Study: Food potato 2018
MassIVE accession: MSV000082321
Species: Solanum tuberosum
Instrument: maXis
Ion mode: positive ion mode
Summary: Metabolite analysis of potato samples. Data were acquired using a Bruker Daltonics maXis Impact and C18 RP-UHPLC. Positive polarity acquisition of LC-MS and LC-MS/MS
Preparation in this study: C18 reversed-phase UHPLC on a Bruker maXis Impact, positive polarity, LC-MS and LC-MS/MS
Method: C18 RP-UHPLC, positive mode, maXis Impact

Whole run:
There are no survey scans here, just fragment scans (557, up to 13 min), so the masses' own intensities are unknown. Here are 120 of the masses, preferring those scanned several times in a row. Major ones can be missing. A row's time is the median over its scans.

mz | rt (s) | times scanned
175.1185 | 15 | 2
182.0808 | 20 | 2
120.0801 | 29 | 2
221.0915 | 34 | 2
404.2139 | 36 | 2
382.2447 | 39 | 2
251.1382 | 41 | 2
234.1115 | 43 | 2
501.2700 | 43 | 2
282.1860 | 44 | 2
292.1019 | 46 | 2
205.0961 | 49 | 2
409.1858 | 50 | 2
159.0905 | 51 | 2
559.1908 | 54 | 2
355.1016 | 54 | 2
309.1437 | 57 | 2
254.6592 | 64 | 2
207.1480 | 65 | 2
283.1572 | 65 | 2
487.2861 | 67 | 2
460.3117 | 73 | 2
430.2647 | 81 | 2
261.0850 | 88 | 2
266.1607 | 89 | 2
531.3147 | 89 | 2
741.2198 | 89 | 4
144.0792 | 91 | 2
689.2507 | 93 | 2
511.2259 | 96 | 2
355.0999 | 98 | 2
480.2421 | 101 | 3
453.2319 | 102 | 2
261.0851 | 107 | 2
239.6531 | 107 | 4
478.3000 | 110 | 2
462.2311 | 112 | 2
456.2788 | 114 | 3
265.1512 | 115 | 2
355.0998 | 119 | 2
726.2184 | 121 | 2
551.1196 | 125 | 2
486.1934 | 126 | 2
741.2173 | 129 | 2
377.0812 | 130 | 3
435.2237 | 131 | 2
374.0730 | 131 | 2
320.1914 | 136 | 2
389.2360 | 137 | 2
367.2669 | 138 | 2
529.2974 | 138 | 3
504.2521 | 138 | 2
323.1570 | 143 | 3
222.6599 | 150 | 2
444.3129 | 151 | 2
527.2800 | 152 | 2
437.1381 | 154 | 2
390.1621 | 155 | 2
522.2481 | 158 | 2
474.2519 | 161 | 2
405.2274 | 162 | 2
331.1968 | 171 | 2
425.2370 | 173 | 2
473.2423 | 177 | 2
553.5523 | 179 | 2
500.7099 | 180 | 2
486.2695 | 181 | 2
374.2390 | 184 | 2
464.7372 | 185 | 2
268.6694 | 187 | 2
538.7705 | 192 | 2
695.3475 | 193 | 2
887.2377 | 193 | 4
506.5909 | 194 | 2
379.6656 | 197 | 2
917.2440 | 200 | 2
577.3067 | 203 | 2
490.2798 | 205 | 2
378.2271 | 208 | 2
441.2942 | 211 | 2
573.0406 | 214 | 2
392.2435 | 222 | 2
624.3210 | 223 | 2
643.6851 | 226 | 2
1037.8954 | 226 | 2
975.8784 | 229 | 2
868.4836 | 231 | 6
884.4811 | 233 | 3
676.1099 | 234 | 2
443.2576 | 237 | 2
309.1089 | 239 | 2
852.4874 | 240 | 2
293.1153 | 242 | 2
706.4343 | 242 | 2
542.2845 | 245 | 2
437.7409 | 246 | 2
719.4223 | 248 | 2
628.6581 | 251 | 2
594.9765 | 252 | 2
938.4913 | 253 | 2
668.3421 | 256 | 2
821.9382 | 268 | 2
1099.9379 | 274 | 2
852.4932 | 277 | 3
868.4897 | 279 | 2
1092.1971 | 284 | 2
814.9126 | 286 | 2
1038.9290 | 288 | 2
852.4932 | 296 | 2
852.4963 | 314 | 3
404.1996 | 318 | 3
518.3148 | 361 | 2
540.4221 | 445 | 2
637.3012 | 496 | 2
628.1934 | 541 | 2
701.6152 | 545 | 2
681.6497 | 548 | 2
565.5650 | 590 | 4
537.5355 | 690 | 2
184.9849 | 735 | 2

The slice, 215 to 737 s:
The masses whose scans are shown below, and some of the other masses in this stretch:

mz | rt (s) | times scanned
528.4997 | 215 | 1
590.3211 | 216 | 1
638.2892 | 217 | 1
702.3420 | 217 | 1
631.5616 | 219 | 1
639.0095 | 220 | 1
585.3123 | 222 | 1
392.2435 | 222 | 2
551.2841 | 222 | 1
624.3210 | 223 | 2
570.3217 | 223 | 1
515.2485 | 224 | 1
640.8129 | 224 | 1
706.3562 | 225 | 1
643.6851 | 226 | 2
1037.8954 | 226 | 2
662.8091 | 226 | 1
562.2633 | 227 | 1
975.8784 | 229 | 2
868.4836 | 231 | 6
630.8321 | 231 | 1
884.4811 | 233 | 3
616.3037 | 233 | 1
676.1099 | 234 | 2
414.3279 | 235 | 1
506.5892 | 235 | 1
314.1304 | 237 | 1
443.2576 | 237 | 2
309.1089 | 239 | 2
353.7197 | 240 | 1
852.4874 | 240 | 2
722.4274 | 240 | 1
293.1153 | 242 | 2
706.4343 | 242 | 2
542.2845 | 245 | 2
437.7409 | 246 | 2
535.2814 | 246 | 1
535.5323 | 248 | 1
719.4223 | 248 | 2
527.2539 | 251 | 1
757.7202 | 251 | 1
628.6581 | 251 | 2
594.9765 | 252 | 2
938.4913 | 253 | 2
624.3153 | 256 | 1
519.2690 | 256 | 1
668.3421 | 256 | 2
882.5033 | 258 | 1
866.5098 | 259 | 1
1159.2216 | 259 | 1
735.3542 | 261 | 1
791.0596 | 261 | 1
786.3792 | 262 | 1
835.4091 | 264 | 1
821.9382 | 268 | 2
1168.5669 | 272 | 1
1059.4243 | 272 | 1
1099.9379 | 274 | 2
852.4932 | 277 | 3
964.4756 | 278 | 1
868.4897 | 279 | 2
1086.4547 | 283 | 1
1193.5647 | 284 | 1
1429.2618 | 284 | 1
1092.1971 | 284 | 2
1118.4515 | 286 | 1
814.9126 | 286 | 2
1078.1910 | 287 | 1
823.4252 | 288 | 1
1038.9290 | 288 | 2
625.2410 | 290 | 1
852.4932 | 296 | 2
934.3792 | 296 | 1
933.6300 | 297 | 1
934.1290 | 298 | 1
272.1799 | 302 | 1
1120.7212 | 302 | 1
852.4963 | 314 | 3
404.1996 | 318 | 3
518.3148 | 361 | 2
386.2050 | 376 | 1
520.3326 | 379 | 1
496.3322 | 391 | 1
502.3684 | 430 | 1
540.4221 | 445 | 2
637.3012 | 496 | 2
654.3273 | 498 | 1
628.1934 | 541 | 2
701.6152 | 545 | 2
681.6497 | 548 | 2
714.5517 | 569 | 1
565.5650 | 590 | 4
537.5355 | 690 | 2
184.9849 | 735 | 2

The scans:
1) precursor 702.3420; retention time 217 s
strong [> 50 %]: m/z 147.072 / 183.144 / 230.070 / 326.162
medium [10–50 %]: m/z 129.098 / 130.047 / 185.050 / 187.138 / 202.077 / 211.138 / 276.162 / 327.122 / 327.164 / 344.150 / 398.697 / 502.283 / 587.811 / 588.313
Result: No confident match or formula.

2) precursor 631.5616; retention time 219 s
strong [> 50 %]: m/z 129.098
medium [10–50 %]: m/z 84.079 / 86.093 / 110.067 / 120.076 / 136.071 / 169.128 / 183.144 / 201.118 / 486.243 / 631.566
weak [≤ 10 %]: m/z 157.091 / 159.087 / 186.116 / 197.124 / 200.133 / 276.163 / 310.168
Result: Low-mass fragments fit 84.079 C5H10N+.

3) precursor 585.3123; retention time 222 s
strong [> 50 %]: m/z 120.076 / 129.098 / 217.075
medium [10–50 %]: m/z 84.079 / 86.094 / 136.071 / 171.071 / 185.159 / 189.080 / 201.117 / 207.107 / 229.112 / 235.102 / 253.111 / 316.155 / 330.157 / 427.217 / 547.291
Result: Low-mass fragments fit 86.094 C5H12N+, 84.079 C5H10N+. Commonly read as 86.094 (leucine or isoleucine immonium), 84.079 (lysine or pipecolate immonium), though other structures fit.

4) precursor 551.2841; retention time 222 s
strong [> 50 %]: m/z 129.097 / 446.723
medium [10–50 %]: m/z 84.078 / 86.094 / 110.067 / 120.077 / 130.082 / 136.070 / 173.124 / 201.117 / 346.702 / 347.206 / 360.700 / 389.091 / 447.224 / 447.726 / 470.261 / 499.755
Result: Low-mass fragments fit 86.094 C5H12N+. Commonly read as 86.094 (leucine or isoleucine immonium), though other structures fit.

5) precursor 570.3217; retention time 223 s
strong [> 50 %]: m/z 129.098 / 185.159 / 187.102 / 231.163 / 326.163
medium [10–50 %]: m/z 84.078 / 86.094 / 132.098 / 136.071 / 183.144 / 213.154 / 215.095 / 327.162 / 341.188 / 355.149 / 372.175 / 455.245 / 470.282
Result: Low-mass fragments fit 84.078 C5H10N+. Commonly read as 84.078 (lysine or pipecolate immonium), though other structures fit.

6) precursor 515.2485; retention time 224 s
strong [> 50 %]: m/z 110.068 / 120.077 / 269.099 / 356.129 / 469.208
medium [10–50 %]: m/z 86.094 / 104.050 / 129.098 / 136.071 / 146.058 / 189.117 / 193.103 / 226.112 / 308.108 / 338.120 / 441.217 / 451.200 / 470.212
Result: Mass differences fit C2H6O to 469.208.

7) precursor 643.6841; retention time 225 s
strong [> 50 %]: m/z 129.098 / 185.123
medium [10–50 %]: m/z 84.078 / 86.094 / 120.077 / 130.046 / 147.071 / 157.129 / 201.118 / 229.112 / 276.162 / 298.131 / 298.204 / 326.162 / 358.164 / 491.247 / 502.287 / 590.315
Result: Low-mass fragments fit 86.094 C5H12N+, 84.078 C5H10N+. Commonly read as 86.094 (leucine or isoleucine immonium), though other structures fit.

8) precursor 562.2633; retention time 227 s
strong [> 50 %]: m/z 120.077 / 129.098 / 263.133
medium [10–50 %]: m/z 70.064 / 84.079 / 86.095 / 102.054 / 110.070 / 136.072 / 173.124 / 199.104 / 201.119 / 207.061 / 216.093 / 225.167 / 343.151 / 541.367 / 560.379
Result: Low-mass fragments fit 102.054 C4H8NO2+, 86.095 C5H12N+, 84.079 C5H10N+, 70.064 C4H8N+. Commonly read as 86.095 (leucine or isoleucine immonium), 84.079 (lysine or pipecolate immonium), 70.064 (proline immonium), though other structures fit.

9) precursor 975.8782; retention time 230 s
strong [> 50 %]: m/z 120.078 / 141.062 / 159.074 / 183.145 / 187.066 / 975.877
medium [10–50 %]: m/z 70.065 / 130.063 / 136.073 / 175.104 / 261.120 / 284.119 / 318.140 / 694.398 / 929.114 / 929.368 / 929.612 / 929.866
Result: Mass differences fit CH2O2 to 929.866. Low-mass fragments fit 70.065 C4H8N+. Commonly read as 70.065 (proline immonium), though other structures fit.

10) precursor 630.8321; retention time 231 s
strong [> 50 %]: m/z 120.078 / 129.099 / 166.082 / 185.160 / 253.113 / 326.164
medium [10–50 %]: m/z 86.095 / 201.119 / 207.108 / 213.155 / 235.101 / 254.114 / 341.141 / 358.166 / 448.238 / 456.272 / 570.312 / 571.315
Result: Low-mass fragments fit 86.095 C5H12N+. Commonly read as 86.095 (leucine or isoleucine immonium), though other structures fit.

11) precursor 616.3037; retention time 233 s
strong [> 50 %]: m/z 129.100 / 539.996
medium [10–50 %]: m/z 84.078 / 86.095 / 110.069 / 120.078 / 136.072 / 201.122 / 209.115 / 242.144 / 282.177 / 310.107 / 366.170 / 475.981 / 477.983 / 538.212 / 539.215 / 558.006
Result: Low-mass fragments fit 86.095 C5H12N+. Commonly read as 86.095 (leucine or isoleucine immonium), though other structures fit.

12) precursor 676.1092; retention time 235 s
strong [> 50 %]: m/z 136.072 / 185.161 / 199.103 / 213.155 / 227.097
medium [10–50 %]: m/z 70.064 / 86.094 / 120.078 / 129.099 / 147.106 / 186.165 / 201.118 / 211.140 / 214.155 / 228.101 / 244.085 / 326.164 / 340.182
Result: Low-mass fragments fit 70.064 C4H8N+.

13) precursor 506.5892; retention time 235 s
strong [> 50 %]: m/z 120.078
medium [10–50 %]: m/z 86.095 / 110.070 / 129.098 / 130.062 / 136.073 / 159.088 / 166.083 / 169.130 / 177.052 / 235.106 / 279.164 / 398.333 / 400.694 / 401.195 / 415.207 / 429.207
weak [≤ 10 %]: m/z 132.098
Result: Low-mass fragments fit 86.095 C5H12N+. Commonly read as 86.095 (leucine or isoleucine immonium), though other structures fit.

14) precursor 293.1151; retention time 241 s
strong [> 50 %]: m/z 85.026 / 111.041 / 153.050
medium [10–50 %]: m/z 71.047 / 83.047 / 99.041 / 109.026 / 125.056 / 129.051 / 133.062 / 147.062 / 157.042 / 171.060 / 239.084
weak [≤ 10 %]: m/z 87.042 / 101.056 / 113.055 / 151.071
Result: Mass differences fit 3 H2O to 239.084. Low-mass fragments fit 87.042 C4H7O2+.

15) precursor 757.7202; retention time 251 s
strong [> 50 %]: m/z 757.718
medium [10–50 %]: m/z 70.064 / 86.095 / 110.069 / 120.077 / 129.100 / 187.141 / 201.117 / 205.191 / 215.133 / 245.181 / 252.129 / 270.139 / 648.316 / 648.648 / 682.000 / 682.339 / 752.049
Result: Low-mass fragments fit 86.095 C5H12N+, 70.064 C4H8N+. Commonly read as 86.095 (leucine or isoleucine immonium), 70.064 (proline immonium), though other structures fit.

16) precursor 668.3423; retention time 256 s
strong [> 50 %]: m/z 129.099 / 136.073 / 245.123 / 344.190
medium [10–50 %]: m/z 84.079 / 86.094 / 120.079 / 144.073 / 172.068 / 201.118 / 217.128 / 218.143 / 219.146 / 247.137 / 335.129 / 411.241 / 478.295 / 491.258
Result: Formula only (level 4): C36H42FN9O3, [M+H]+.
Peak formulas, by exact mass:
  86.094 C5H12N+
  84.079 C5H10N+

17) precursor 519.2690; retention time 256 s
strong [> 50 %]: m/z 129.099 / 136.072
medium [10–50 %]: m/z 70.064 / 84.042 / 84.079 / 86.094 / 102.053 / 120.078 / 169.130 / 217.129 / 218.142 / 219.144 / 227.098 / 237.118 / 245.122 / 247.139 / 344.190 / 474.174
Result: Low-mass fragments fit 102.053 C4H8NO2+, 86.094 C5H12N+, 84.079 C5H10N+, 70.064 C4H8N+. Commonly read as 86.094 (leucine or isoleucine immonium), 84.079 (lysine or pipecolate immonium), 70.064 (proline immonium), though other structures fit.

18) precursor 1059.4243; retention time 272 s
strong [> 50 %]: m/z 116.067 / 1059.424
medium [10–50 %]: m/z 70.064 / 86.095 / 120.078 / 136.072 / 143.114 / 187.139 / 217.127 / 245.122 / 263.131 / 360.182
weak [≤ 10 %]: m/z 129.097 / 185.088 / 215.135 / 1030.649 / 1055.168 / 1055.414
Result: Low-mass fragments fit 86.095 C5H12N+, 70.064 C4H8N+. Commonly read as 86.095 (leucine or isoleucine immonium), though other structures fit.

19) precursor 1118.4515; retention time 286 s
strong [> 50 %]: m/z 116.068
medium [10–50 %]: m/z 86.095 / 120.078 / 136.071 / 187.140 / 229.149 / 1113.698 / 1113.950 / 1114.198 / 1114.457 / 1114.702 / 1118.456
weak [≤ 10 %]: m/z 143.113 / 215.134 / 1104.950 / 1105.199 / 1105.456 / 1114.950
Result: Low-mass fragments fit 86.095 C5H12N+. Commonly read as 86.095 (leucine or isoleucine immonium), though other structures fit.

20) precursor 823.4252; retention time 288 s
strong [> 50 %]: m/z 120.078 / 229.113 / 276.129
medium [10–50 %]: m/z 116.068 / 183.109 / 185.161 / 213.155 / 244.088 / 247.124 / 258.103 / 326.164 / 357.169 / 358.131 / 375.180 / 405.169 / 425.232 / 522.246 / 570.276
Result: Low-mass fragments fit 116.068 C5H10NO2+.

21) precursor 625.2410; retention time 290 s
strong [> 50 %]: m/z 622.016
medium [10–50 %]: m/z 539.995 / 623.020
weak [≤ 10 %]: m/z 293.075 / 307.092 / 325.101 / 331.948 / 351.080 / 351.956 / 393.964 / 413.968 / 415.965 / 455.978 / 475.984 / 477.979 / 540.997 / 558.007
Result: Best ion formula, uncertain: C30H41O14+. This scan alone may not settle the call. Much of the strong signal is not assigned to this ion.

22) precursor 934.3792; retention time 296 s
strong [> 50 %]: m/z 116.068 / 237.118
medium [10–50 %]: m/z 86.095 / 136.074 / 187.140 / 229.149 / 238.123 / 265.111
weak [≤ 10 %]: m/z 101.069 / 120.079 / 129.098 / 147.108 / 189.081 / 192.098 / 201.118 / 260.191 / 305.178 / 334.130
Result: Low-mass fragments fit 116.068 C5H10NO2+, 101.069 C4H9N2O+, 86.095 C5H12N+. Commonly read as 86.095 (leucine or isoleucine immonium), though other structures fit.

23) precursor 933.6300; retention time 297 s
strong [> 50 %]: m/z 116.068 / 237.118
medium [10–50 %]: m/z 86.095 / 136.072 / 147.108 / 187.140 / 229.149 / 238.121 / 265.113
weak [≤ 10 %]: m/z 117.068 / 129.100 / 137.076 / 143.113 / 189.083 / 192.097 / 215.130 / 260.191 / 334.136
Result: Low-mass fragments fit 116.068 C5H10NO2+, 86.095 C5H12N+. Commonly read as 86.095 (leucine or isoleucine immonium), though other structures fit.

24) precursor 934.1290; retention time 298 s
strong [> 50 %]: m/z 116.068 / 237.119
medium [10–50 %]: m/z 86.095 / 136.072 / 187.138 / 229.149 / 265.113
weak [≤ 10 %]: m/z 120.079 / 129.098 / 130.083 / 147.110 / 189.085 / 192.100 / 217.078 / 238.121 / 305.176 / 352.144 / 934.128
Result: Low-mass fragments fit 147.110 C6H15N2O2+, 86.095 C5H12N+. Commonly read as 86.095 (leucine or isoleucine immonium), though other structures fit.

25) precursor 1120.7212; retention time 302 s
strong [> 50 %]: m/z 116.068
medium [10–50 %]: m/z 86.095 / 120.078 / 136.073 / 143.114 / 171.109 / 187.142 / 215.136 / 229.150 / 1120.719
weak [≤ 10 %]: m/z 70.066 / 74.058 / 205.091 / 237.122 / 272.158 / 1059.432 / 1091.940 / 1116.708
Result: Low-mass fragments fit 86.095 C5H12N+, 74.058 C3H8NO+, 70.066 C4H8N+. Commonly read as 86.095 (leucine or isoleucine immonium), though other structures fit.

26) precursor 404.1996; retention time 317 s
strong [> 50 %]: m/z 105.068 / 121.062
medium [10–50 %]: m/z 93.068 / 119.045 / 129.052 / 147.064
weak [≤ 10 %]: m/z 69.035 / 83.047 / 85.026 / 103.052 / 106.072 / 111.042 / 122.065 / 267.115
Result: C22H30NO6+; most likely C22H26O6 as [M+NH4]+. No structure assigned. (p = 0.97).
Peak formulas, by exact mass:
  147.064 C6H11O4+
  121.062 C8H9O+
  111.042 C6H7O2+
  105.068 C8H9+
  93.068 C7H9+
Ranked candidates for C22H26O6 [M+NH4]+:
  Cc1ccc(C2OC3COC(c4ccc(C)cc4)OC3C(C(O)CO)O2)cc1: 0.47
  Cc1ccc(C2OCC(C(O)C(O)C3COC(c4ccc(C)cc4)O3)O2)cc1: 0.09
  Cc1ccccc1C1OC2COC(c3ccccc3C)OC2C(C(O)CO)O1: 0.04
  Cc1ccc(C2OCC(C3OC(c4ccc(C)cc4)OC3C(O)CO)O2)cc1: 0.03
  other: 0.37

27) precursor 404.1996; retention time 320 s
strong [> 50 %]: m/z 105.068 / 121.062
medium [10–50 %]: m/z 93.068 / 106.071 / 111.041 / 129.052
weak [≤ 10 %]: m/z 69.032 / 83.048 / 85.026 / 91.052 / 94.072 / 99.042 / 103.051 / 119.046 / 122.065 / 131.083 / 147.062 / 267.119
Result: C22H30NO6+; most likely C22H26O6 as [M+NH4]+. No structure assigned. (p = 0.96).
Peak formulas, by exact mass:
  129.052 C6H9O3+
  105.068 C8H9+
  93.068 C7H9+
  85.026 C4H5O2+
  83.048 C5H7O+
Ranked candidates for C22H26O6 [M+NH4]+:
  Cc1ccc(C2OC3COC(c4ccc(C)cc4)OC3C(C(O)CO)O2)cc1: 0.47
  Cc1ccc(C2OCC(C(O)C(O)C3COC(c4ccc(C)cc4)O3)O2)cc1: 0.09
  Cc1ccccc1C1OC2COC(c3ccccc3C)OC2C(C(O)CO)O1: 0.04
  Cc1ccc(C2OCC(C3OC(c4ccc(C)cc4)OC3C(O)CO)O2)cc1: 0.03
  other: 0.37

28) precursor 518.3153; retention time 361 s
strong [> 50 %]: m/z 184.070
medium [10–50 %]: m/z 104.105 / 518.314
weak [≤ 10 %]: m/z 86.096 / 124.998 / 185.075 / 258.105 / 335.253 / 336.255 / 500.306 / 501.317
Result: C26H49NO7P+; most likely C26H48NO7P as [M+H]+. No structure assigned. (p = 0.89). Likely class: Glycerophospholipids.
Peak formulas, by exact mass:
  518.314 C26H49NO7P+ (precursor)
  500.306 C26H47NO6P+ loss of H2O
  184.070 C5H15NO4P+
  124.998 C2H6O4P+
  104.105 C5H14NO+
  86.096 C5H12N+

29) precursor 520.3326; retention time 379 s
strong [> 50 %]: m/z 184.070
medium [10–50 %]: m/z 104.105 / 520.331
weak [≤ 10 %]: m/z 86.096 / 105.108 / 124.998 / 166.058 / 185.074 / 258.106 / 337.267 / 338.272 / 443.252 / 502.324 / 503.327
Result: Tentatively the lipid LPC 18:2 (C26H50NO7P, [M+H]+). (p = 0.67).
Peak formulas, by exact mass:
  520.331 C26H51NO7P+ (precursor)
  184.070 C5H15NO4P+
  124.998 C2H6O4P+
  104.105 C5H14NO+

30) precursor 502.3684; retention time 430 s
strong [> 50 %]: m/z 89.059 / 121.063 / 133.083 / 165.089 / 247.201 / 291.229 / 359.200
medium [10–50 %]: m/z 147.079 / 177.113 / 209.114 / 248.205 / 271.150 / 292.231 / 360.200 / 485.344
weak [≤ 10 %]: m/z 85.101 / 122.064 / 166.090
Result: [M+NH4]+ of C27H48O7; a weak lead is CCCCCCCCCc1ccc(OCCOCCOCCOCCOCCOCCO)cc1 or something close to it. (p = 0.51). Likely class: Benzene and substituted derivatives.
Peak formulas, by exact mass:
  485.344 C27H49O7+ loss of NH3
  360.200 C17H30NO7+ loss of C10H22
  359.200 C18H31O7+ loss of C9H21N
  271.150 C14H23O5+
  247.201 C17H27O+
  209.114 C12H17O3+
  165.089 C10H13O2+
  147.079 C10H11O+
  121.063 C8H9O+
  85.101 C6H13+
Ranked candidates for C27H48O7 [M+NH4]+:
  CCCCCCCCCc1ccc(OCCOCCOCCOCCOCCOCCO)cc1: 0.37
  CCCCCCC(C)(C)c1ccc(OCCOCCOCCOCCOCCOCCO)cc1: 0.29
  CCC(C)CCC(CC)c1ccc(OCCOCCOCCOCCOCCOCCO)cc1: 0.04
  other: 0.30

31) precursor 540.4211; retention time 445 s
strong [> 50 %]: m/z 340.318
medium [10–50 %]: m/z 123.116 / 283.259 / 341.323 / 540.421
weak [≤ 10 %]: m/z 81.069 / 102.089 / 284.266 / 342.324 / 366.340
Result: C31H58NO6+; most likely C31H57NO6 as [M+H]+. No structure assigned. (p = 0.81). Likely class: Fatty Acyls.
Peak formulas, by exact mass:
  540.421 C31H58NO6+ (precursor)
  340.318 C21H42NO2+
  283.259 C18H35O2+
  123.116 C9H15+
  102.089 C5H12NO+
Ranked candidates for C31H57NO6 [M+H]+:
  CCCCCCCCCCCCCCCC(=O)OCCN1C(C)(C)CC(OC(=O)CCC(=O)O)CC1(C)C (in silico): 0.23
  other: 0.77

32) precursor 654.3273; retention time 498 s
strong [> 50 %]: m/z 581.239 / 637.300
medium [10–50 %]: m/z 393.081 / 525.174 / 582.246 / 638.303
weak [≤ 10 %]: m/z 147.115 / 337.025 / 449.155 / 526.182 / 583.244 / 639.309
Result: Best ion formula, uncertain: C33H54NO8P2+. The call may need more than this one scan. (p = 0.61).
Peak formulas, by exact mass:
  637.300 C33H51O8P2+ loss of NH3
  581.239 C29H43O8P2+ loss of C4H11N
  525.174 C25H35O8P2+ loss of C8H19N
  393.081 C15H23O8P2+
  147.115 C11H15+
Ranked candidates for C33H50O8P2 [M+NH4]+:
  CC(C)(C)c1ccc(OP2(=O)OCC3(CO2)COP(=O)(Oc2ccc(C(C)(C)C)cc2C(C)(C)C)OC3)c(C(C)(C)C)c1: 0.30
  other: 0.70

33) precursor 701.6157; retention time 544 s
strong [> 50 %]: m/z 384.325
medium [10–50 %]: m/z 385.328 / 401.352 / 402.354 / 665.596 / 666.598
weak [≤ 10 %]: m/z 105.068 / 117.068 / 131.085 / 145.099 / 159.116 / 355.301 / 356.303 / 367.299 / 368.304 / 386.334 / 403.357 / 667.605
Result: Best ion formula, uncertain: C44H81N2O4+. (p = 0.67). Likely class: Fatty Acyls.
Peak formulas, by exact mass:
  665.596 C44H77N2O2+ loss of 2 H2O
  401.352 C26H45N2O+
  384.325 C26H42NO+
  355.301 C25H39O+
  131.085 C10H11+
Ranked candidates for C44H80N2O4 [M+H]+:
  CCCCCCC(O)CCCCCCCCCCC(=O)NCc1cccc(CNC(=O)CCCCCCCCCCC(O)CCCCCC)c1: 0.28
  CCCCCCC(O)CCCCCCCCCCC(=O)NCc1ccc(CNC(=O)CCCCCCCCCCC(O)CCCCCC)cc1: 0.17
  CCCCCCCC(O)CCCCCCCCCC(=O)NCc1cccc(CNC(=O)CCCCCCCCCC(O)CCCCCCC)c1: 0.03
  other: 0.52

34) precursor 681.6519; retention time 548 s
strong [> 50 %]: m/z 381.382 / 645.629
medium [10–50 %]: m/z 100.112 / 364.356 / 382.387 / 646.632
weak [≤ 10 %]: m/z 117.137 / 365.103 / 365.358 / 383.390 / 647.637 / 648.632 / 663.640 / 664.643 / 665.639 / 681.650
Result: [M+H]+ of C42H84N2O4; a weak lead is CCCCCCC(O)CCCCCCCCCCC(=O)NCCCCCCNC(=O)CCCCCCCCCCC(O)CCCCCC or something close to it. (p = 0.51). Likely class: Fatty Acyls.
Peak formulas, by exact mass:
  681.650 C42H85N2O4+ (precursor)
  663.640 C42H83N2O3+ loss of H2O
  645.629 C42H81N2O2+ loss of 2 H2O
  381.382 C24H49N2O+
  364.356 C24H46NO+
  100.112 C6H14N+

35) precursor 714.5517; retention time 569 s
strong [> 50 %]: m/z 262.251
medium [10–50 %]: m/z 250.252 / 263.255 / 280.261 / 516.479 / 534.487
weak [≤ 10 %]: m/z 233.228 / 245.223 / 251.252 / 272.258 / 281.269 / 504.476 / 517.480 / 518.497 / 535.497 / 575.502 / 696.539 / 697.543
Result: Tentatively the lipid HexCer 34:2;O3 (C40H75NO9, [M+H]+). (p = 0.53).
Peak formulas, by exact mass:
  696.539 C40H74NO8+ loss of H2O
  575.502 C37H67O4+ loss of C3H9NO5
  534.487 C34H64NO3+ loss of C6H12O6
  504.476 C33H62NO2+
  280.261 C18H34NO+
  272.258 C16H34NO2+
  262.251 C18H32N+
  250.252 C17H32N+
  245.223 C18H29+

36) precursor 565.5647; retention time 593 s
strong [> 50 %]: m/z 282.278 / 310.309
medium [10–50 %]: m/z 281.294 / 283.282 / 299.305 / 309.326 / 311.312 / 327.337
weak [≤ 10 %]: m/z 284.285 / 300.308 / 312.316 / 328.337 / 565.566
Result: Likely N-[2-(hexadecanoylamino)ethyl]octadecanamide, CCCCCCCCCCCCCCCCCC(=O)NCCNC(=O)CCCCCCCCCCCCCCC or a close isomer (C36H72N2O2, [M+H]+). (p = 0.73). Likely class: Fatty Acyls.
Peak formulas, by exact mass:
  565.566 C36H73N2O2+ (precursor)
  327.337 C20H43N2O+
  310.309 C20H40NO+
  309.326 C20H41N2+
  299.305 C18H39N2O+
  282.278 C18H36NO+
  281.294 C18H37N2+

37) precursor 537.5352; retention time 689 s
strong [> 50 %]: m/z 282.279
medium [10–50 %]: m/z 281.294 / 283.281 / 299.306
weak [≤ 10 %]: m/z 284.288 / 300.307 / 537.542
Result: [M+H]+ of C34H68N2O2; a weak lead is N-[2-(hexadecanoylamino)ethyl]hexadecanamide, CCCCCCCCCCCCCCCC(=O)NCCNC(=O)CCCCCCCCCCCCCCC or something close to it. (p = 0.68). Likely class: Fatty Acyls.
Peak formulas, by exact mass:
  299.306 C18H39N2O+
  282.279 C18H36NO+
  281.294 C18H37N2+

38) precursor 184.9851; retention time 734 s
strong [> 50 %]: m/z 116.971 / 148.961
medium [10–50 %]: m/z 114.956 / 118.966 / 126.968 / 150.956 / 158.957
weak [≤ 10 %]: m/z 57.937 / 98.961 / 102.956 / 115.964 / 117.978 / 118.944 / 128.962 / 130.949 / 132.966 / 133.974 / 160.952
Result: Likely inorganic or metal-containing ion. (p = 0.80)

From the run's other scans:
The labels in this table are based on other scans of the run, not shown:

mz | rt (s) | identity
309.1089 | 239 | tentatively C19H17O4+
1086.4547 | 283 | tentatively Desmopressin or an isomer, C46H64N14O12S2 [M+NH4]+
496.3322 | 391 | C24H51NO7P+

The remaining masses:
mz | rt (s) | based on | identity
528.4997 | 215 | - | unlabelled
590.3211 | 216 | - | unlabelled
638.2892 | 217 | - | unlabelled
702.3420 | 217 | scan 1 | unlabelled
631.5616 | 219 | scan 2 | unlabelled
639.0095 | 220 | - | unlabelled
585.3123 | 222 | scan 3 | unlabelled
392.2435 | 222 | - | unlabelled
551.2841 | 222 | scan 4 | unlabelled
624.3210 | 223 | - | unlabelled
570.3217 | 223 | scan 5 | unlabelled
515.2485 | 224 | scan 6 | unlabelled
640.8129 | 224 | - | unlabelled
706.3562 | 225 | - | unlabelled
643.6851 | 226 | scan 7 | unlabelled
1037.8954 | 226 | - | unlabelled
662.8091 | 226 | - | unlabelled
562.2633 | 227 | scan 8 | unlabelled
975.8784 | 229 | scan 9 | unlabelled
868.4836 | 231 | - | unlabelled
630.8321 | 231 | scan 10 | unlabelled
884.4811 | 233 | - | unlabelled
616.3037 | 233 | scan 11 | unlabelled
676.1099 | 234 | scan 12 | unlabelled
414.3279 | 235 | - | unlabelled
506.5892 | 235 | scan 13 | unlabelled
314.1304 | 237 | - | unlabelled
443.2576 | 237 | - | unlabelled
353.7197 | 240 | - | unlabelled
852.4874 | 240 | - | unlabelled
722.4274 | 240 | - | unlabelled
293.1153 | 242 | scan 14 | unlabelled
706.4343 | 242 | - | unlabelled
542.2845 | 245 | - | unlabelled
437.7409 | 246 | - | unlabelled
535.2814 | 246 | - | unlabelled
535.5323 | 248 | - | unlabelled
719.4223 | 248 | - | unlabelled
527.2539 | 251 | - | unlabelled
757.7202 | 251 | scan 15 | unlabelled
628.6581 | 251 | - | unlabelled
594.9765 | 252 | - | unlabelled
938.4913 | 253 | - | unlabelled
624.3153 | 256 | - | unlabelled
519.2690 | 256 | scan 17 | unlabelled
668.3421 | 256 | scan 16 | probably C36H42FN9O3 [M+H]+
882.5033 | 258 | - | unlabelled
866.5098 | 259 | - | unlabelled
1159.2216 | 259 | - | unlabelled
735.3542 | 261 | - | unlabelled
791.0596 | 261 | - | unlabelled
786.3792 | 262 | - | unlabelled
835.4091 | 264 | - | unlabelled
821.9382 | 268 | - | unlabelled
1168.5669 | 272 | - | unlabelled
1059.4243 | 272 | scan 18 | unlabelled
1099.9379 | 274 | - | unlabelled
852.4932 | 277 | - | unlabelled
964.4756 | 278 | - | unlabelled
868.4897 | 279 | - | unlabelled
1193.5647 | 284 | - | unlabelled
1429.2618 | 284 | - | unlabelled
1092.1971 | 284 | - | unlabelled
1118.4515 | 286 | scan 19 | unlabelled
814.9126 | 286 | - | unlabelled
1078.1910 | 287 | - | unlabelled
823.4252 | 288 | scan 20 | unlabelled
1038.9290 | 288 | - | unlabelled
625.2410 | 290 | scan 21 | tentatively C30H41O14+ (the spectrum may be mixed)
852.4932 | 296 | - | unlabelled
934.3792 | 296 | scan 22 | unlabelled
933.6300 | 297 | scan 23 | unlabelled
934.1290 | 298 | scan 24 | unlabelled
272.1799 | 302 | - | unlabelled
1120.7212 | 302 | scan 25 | unlabelled
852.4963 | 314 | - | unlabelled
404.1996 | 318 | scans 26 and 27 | probably C22H26O6 [M+NH4]+
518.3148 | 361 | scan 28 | probably C26H48NO7P [M+H]+
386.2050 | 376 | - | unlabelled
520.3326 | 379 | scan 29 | tentatively LPC 18:2, C26H50NO7P [M+H]+
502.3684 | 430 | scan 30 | tentatively CCCCCCCCCc1ccc(OCCOCCOCCOCCOCCOCCO)cc1 or an isomer, C27H48O7 [M+NH4]+, usually a lab contaminant
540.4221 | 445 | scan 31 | probably C31H57NO6 [M+H]+
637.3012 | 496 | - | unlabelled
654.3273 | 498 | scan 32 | tentatively C33H54NO8P2+
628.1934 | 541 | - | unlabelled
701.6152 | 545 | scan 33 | tentatively C44H81N2O4+
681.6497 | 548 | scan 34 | tentatively CCCCCCC(O)CCCCCCCCCCC(=O)NCCCCCCNC(=O)CCCCCCCCCCC(O)CCCCCC or an isomer, C42H84N2O4 [M+H]+, usually a lab contaminant
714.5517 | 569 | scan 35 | tentatively HexCer 34:2;O3, C40H75NO9 [M+H]+
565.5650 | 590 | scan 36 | likely N-[2-(hexadecanoylamino)ethyl]octadecanamide or an isomer, C36H72N2O2 [M+H]+, usually a lab contaminant
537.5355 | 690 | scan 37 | tentatively N-[2-(hexadecanoylamino)ethyl]hexadecanamide or an isomer, C34H68N2O2 [M+H]+, usually a lab contaminant
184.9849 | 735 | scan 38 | probably an inorganic or metal-containing ion